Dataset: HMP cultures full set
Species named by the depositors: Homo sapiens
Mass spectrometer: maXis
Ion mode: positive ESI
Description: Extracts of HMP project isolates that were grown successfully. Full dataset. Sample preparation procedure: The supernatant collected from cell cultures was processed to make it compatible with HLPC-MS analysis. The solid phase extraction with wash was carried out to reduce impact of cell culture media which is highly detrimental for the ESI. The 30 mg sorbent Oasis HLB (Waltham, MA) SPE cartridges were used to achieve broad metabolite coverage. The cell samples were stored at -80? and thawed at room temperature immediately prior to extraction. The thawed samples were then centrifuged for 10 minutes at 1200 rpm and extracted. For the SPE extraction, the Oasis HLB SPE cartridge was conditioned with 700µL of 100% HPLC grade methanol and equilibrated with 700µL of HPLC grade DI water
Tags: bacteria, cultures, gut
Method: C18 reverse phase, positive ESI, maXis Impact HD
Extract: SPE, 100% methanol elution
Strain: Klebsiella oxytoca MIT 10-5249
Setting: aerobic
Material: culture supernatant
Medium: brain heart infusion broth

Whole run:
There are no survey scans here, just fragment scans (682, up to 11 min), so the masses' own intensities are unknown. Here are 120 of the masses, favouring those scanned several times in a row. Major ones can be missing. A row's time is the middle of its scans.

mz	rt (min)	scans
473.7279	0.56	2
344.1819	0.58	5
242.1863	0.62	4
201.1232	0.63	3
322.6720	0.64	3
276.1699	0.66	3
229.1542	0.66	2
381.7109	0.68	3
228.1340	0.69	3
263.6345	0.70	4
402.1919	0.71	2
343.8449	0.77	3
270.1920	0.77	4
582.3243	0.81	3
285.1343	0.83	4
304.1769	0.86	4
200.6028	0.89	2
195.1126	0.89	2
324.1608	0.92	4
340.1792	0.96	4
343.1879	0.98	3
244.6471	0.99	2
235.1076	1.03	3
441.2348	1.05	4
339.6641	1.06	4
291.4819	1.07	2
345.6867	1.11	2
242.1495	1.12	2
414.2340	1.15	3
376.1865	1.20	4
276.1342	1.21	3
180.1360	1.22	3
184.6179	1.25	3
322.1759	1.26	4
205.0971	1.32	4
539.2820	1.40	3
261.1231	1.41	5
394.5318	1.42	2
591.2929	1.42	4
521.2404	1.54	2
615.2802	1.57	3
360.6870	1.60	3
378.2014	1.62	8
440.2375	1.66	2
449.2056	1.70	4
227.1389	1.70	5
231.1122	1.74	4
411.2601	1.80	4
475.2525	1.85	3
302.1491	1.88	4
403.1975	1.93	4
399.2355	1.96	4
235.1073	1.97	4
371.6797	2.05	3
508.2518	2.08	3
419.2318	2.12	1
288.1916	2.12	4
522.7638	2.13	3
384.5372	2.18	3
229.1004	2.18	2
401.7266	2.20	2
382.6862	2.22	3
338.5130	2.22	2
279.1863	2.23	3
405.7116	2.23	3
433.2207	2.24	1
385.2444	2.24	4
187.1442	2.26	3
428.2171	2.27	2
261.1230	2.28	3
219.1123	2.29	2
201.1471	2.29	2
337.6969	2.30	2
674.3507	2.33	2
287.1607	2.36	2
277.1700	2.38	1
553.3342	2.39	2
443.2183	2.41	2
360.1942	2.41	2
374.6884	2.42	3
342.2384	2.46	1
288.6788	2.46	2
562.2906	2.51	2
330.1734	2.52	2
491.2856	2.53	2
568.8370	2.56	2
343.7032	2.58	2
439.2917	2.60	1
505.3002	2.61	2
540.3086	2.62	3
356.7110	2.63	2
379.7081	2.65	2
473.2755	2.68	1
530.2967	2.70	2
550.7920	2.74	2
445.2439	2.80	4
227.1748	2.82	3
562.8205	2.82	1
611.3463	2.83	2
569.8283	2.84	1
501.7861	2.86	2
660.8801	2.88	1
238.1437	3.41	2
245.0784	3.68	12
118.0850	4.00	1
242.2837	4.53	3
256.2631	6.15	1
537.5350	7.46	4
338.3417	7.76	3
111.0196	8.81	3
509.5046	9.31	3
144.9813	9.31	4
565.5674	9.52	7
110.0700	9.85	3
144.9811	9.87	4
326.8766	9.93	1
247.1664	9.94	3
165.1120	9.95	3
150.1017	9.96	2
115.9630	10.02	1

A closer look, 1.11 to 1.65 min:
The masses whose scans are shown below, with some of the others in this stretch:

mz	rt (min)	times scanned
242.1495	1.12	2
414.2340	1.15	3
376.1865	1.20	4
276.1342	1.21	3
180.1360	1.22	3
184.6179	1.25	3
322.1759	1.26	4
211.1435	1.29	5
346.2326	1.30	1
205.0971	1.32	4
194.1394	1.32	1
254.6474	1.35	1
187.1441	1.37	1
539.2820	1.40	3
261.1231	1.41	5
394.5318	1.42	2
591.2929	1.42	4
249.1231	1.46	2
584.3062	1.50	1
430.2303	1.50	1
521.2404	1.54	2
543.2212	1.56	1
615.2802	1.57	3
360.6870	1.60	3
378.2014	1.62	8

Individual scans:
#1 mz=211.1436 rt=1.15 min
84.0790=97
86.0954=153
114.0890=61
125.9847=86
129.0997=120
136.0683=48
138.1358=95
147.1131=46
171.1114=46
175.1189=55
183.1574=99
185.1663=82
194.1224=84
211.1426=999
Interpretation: C11H19N2O2+; most likely C11H18N2O2 as [M+H]+. No structure assigned.

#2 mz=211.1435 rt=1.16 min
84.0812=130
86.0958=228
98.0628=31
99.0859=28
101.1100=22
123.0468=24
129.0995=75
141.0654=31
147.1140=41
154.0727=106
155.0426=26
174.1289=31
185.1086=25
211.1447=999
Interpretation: C11H19N2O2+; most likely C11H18N2O2 as [M+H]+. No structure assigned. Likely class: Carboxylic acids and derivatives.
Assigned peaks:
- 84.0812: C5H10N+
- 86.0958: C5H12N+
- 141.0654: C6H9N2O2+
- 154.0727: C7H10N2O2+•
- 211.1447: C11H19N2O2+ precursor

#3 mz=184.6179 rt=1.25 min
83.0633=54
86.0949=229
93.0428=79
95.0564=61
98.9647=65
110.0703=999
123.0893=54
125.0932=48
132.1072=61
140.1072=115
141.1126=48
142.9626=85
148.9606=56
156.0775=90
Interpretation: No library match. No confident formula.

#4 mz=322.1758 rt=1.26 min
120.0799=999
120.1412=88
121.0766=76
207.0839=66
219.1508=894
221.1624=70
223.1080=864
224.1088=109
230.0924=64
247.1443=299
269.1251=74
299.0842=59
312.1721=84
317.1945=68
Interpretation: Likely Val-Phe-Gly, CC(C)C(N)C(=O)NC(Cc1ccccc1)C(=O)NCC(=O)O or a close isomer (C16H23N3O4, [M+H]+). Likely class: Polypeptides.
Assigned peaks:
- 120.0799: C8H10N+
- 121.0766: C7H9N2+
- 223.1080: C11H15N2O3+
- 247.1443: C14H19N2O2+

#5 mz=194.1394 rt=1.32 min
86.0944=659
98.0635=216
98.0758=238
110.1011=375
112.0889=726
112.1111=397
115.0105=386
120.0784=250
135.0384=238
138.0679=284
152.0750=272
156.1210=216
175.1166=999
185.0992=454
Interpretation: Best ion formula, uncertain: C8H20NO4+. This scan alone may not settle the call. Much of the strong signal is not assigned to this ion.

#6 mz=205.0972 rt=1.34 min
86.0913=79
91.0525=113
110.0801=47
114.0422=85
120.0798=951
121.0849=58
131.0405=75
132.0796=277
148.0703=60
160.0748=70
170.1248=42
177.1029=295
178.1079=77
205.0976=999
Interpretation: C11H13N2O2+; most likely C11H12N2O2 as [M+H]+. No structure assigned. This scan alone may not settle the call.
Assigned peaks:
- 120.0798: C8H10N+
- 132.0796: C9H10N+
- 160.0748: C10H10NO+
- 177.1029: C10H13N2O+
- 205.0976: C11H13N2O2+ precursor
Possible structures for C11H12N2O2 [M+H]+ (probability):
- O=C1CNC(=O)C(Cc2ccccc2)N1 0.38
- 5-benzyl-1,3-diazinane-4,6-dione, O=C1NCNC(=O)C1Cc1ccccc1 0.03
- other 0.59

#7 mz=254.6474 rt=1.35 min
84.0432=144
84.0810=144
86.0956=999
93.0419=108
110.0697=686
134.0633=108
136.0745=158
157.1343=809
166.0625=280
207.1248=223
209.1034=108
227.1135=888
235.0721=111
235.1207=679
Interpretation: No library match. No confident formula.

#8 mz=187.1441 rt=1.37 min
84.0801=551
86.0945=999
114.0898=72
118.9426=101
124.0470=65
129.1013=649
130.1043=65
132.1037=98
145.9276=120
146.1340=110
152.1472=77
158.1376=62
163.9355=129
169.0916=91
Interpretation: The ion is C9H19N2O2+. This scan alone may not settle the call. Much of the strong signal is not assigned to this ion.

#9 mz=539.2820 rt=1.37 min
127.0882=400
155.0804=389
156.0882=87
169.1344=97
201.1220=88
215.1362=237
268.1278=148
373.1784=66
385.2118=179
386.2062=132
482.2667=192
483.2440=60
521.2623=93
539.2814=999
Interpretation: C24H39N6O8+; most likely C24H38N6O8 as [M+H]+. No structure assigned. Likely class: Polypeptides. This scan alone may not settle the call.
Assigned peaks:
- 155.0804: C7H11N2O2+
- 156.0882: C5H10N5O+
- 201.1220: C9H17N2O3+
- 268.1278: C12H18N3O4+
- 373.1784: C23H23N3O2+•
- 385.2118: C22H29N2O4+
- 386.2062: C21H28N3O4+
- 483.2440: C22H35N4O8+
- 539.2814: C24H39N6O8+ precursor
Possible structures for C24H38N6O8 [M+H]+ (probability):
- CC(C)C(NC(=O)C1CCCN1C(=O)CNC(=O)C1CC(O)CN1C(=O)C1CCCN1C(=O)CN)C(=O)O (in silico) 0.19
- other 0.81

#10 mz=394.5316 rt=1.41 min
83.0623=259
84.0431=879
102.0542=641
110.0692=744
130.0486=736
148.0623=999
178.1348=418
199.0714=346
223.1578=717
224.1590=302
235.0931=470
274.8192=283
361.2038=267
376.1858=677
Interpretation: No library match. No confident formula. By mass alone: 102.0542 C4H8NO2+.

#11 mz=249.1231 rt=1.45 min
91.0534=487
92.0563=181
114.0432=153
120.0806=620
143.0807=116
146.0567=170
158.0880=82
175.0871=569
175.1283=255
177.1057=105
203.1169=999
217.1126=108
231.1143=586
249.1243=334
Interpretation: C13H17N2O3+; most likely C13H16N2O3 as [M+H]+. No structure assigned.
Assigned peaks:
- 91.0534: C7H7+
- 120.0806: C8H10N+
- 143.0807: C6H11N2O2+
- 175.0871: C10H11N2O+
- 203.1169: C12H15N2O+
- 249.1243: C13H17N2O3+ precursor
Possible structures for C13H16N2O3 [M+H]+ (probability):
- 5-benzyl-3-(2-hydroxypropyl)imidazolidine-2,4-dione, CC(O)CN1C(=O)NC(Cc2ccccc2)C1=O 0.12
- CCC=C(C)C1=CC(=O)N2C=CCC(=O)C2(O)N1 (in silico) 0.03
- other 0.85

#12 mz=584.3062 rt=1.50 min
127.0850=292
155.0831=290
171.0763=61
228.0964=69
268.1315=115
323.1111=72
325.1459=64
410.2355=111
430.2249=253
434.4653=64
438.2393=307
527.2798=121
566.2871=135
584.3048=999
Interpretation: C25H42N7O9+; most likely C25H41N7O9 as [M+H]+. No structure assigned. Likely class: Polypeptides. This scan alone may not settle the call.
Assigned peaks:
- 171.0763: C7H11N2O3+
- 228.0964: C9H14N3O4+
- 430.2249: C13H32N7O9+
- 527.2798: C23H39N6O8+
- 584.3048: C25H42N7O9+ precursor

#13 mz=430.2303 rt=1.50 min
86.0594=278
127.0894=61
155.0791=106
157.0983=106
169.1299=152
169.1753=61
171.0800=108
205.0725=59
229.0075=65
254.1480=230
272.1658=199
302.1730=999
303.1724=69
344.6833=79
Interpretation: C18H32N5O7+; most likely C18H31N5O7 as [M+H]+. No structure assigned. Likely class: Carboxylic acids and derivatives. This scan alone may not settle the call.
Assigned peaks:
- 86.0594: C4H8NO+
- 155.0791: C5H9N5O+•
- 171.0800: C12H11O+
- 229.0075: C7H5N2O7+
- 254.1480: C12H20N3O3+
Possible structures for C18H31N5O7 [M+H]+ (probability):
- CC(C)CC(NC(=O)CN)C(=O)N1CC(O)CC1C(=O)NCC(=O)NC(C)C(=O)O (in silico) 0.08
- CCC(C)C(NC(=O)CN)C(=O)N1CC(O)CC1C(=O)NCC(=O)NC(C)C(=O)O (in silico) 0.03
- other 0.89

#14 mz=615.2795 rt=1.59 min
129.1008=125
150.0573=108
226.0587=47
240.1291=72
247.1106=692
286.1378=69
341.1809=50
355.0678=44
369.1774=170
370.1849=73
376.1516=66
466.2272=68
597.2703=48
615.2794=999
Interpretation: C26H43N6O9S+; most likely C26H42N6O9S as [M+H]+. No structure assigned. This scan alone may not settle the call.
Assigned peaks:
- 150.0573: C5H12NO2S+
- 240.1291: C6H18N5O5+
- 597.2703: C26H41N6O8S+
- 615.2794: C26H43N6O9S+ precursor

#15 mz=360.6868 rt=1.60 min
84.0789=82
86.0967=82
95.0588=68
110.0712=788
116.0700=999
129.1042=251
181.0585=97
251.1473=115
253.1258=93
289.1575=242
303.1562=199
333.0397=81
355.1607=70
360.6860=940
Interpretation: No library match. No confident formula. By mass alone: 116.0700 C5H10NO2+, 86.0967 C5H12N+.

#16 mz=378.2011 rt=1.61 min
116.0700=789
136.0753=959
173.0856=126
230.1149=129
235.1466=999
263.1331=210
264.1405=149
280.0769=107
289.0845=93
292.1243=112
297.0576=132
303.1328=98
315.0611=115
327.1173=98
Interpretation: C19H28N3O5+; most likely C19H27N3O5 as [M+H]+. No structure assigned. Likely class: Carboxylic acids and derivatives.
Assigned peaks:
- 116.0700: C5H10NO2+
- 136.0753: C8H10NO+
- 235.1466: C18H19+
- 303.1328: C16H19N2O4+
Possible structures for C19H27N3O5 [M+H]+ (probability):
- Tyr-Val-Pro, CC(C)C(NC(=O)C(N)Cc1ccc(O)cc1)C(=O)N1CCCC1C(=O)O 0.20
- Val-Tyr-Pro, CC(C)C(N)C(=O)NC(Cc1ccc(O)cc1)C(=O)N1CCCC1C(=O)O 0.19
- other 0.61

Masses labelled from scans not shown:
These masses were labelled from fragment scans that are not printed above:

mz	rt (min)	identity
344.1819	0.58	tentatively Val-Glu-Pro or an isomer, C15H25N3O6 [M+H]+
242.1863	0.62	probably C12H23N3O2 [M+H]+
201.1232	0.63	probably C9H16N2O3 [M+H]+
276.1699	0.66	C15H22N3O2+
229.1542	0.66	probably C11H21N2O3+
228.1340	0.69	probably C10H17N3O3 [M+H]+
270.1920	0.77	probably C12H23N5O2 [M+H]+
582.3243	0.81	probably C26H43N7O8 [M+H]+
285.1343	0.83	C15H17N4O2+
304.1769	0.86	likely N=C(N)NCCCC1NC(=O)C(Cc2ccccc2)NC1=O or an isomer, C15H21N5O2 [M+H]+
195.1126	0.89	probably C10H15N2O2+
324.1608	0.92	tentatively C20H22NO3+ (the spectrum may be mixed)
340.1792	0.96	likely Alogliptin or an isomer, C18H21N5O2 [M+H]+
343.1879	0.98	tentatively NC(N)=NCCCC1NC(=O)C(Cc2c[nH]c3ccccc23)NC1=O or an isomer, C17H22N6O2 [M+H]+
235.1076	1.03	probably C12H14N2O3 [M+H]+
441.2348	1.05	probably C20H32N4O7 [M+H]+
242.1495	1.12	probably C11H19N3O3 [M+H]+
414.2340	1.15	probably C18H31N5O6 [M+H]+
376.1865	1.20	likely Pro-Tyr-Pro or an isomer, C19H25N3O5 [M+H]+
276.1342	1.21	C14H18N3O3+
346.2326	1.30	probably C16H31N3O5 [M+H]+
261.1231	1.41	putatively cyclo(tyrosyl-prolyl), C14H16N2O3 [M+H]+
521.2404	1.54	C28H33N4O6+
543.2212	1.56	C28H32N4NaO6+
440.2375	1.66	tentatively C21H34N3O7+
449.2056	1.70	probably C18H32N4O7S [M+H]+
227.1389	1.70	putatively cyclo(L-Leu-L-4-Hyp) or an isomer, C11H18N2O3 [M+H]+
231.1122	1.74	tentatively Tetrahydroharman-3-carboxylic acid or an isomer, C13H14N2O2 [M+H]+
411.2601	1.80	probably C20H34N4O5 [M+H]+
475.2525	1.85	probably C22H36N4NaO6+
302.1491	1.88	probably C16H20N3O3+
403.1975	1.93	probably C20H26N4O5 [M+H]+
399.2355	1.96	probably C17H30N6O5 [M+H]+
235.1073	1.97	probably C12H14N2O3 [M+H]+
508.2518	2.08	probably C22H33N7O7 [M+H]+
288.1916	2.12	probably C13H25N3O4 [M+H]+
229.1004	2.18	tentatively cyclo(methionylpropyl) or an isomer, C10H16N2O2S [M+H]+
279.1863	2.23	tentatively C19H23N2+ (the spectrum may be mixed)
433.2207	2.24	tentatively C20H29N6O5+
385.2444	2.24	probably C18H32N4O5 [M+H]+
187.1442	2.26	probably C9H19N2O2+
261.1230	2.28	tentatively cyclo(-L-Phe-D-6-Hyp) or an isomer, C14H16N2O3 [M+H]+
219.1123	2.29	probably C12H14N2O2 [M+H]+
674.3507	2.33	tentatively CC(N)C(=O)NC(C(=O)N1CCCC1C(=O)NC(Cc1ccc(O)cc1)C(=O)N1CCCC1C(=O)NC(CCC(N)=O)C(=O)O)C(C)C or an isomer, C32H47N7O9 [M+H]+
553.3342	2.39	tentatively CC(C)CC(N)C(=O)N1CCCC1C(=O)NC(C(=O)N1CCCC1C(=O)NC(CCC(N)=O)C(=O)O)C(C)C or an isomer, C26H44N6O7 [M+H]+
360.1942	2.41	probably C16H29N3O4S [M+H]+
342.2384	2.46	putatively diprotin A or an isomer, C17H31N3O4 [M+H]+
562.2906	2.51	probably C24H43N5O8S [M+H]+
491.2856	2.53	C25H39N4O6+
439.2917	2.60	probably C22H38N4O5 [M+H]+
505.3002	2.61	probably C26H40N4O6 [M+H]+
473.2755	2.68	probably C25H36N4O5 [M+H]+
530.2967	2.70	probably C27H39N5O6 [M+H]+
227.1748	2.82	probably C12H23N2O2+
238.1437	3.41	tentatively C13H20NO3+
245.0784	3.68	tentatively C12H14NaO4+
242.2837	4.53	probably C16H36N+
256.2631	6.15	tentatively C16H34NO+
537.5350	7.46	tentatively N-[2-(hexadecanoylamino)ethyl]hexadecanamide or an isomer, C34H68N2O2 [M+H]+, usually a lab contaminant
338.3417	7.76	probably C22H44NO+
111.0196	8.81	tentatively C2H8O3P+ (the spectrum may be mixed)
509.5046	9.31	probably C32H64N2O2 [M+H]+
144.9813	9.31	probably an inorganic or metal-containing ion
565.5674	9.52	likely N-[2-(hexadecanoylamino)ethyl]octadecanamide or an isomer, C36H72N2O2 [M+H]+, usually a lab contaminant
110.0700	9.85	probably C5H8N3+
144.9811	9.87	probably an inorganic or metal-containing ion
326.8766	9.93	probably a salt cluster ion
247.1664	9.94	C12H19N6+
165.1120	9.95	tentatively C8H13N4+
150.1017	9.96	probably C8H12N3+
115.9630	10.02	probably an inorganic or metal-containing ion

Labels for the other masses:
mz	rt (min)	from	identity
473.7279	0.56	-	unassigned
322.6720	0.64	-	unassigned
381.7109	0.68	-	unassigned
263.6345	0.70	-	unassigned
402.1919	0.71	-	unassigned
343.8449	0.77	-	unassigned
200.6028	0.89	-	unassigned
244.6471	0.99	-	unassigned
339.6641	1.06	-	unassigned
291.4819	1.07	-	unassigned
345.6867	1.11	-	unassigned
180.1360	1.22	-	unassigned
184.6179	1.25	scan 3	unassigned
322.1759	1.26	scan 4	likely Val-Phe-Gly or an isomer, C16H23N3O4 [M+H]+
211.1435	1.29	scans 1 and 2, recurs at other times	probably C11H18N2O2 [M+H]+ (perhaps background, or a peak's tail)
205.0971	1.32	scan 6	probably C11H12N2O2 [M+H]+
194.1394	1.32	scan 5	tentatively C8H20NO4+ (the spectrum may be mixed)
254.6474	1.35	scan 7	unassigned
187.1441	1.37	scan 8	probably C9H19N2O2+ (the spectrum may be mixed)
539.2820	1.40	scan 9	probably C24H38N6O8 [M+H]+
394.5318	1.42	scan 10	unassigned
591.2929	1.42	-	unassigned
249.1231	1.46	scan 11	probably C13H16N2O3 [M+H]+
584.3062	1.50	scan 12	probably C25H41N7O9 [M+H]+
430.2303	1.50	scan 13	probably C18H31N5O7 [M+H]+
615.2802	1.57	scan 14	probably C26H42N6O9S [M+H]+
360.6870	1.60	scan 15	unassigned
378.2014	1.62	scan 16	probably C19H27N3O5 [M+H]+
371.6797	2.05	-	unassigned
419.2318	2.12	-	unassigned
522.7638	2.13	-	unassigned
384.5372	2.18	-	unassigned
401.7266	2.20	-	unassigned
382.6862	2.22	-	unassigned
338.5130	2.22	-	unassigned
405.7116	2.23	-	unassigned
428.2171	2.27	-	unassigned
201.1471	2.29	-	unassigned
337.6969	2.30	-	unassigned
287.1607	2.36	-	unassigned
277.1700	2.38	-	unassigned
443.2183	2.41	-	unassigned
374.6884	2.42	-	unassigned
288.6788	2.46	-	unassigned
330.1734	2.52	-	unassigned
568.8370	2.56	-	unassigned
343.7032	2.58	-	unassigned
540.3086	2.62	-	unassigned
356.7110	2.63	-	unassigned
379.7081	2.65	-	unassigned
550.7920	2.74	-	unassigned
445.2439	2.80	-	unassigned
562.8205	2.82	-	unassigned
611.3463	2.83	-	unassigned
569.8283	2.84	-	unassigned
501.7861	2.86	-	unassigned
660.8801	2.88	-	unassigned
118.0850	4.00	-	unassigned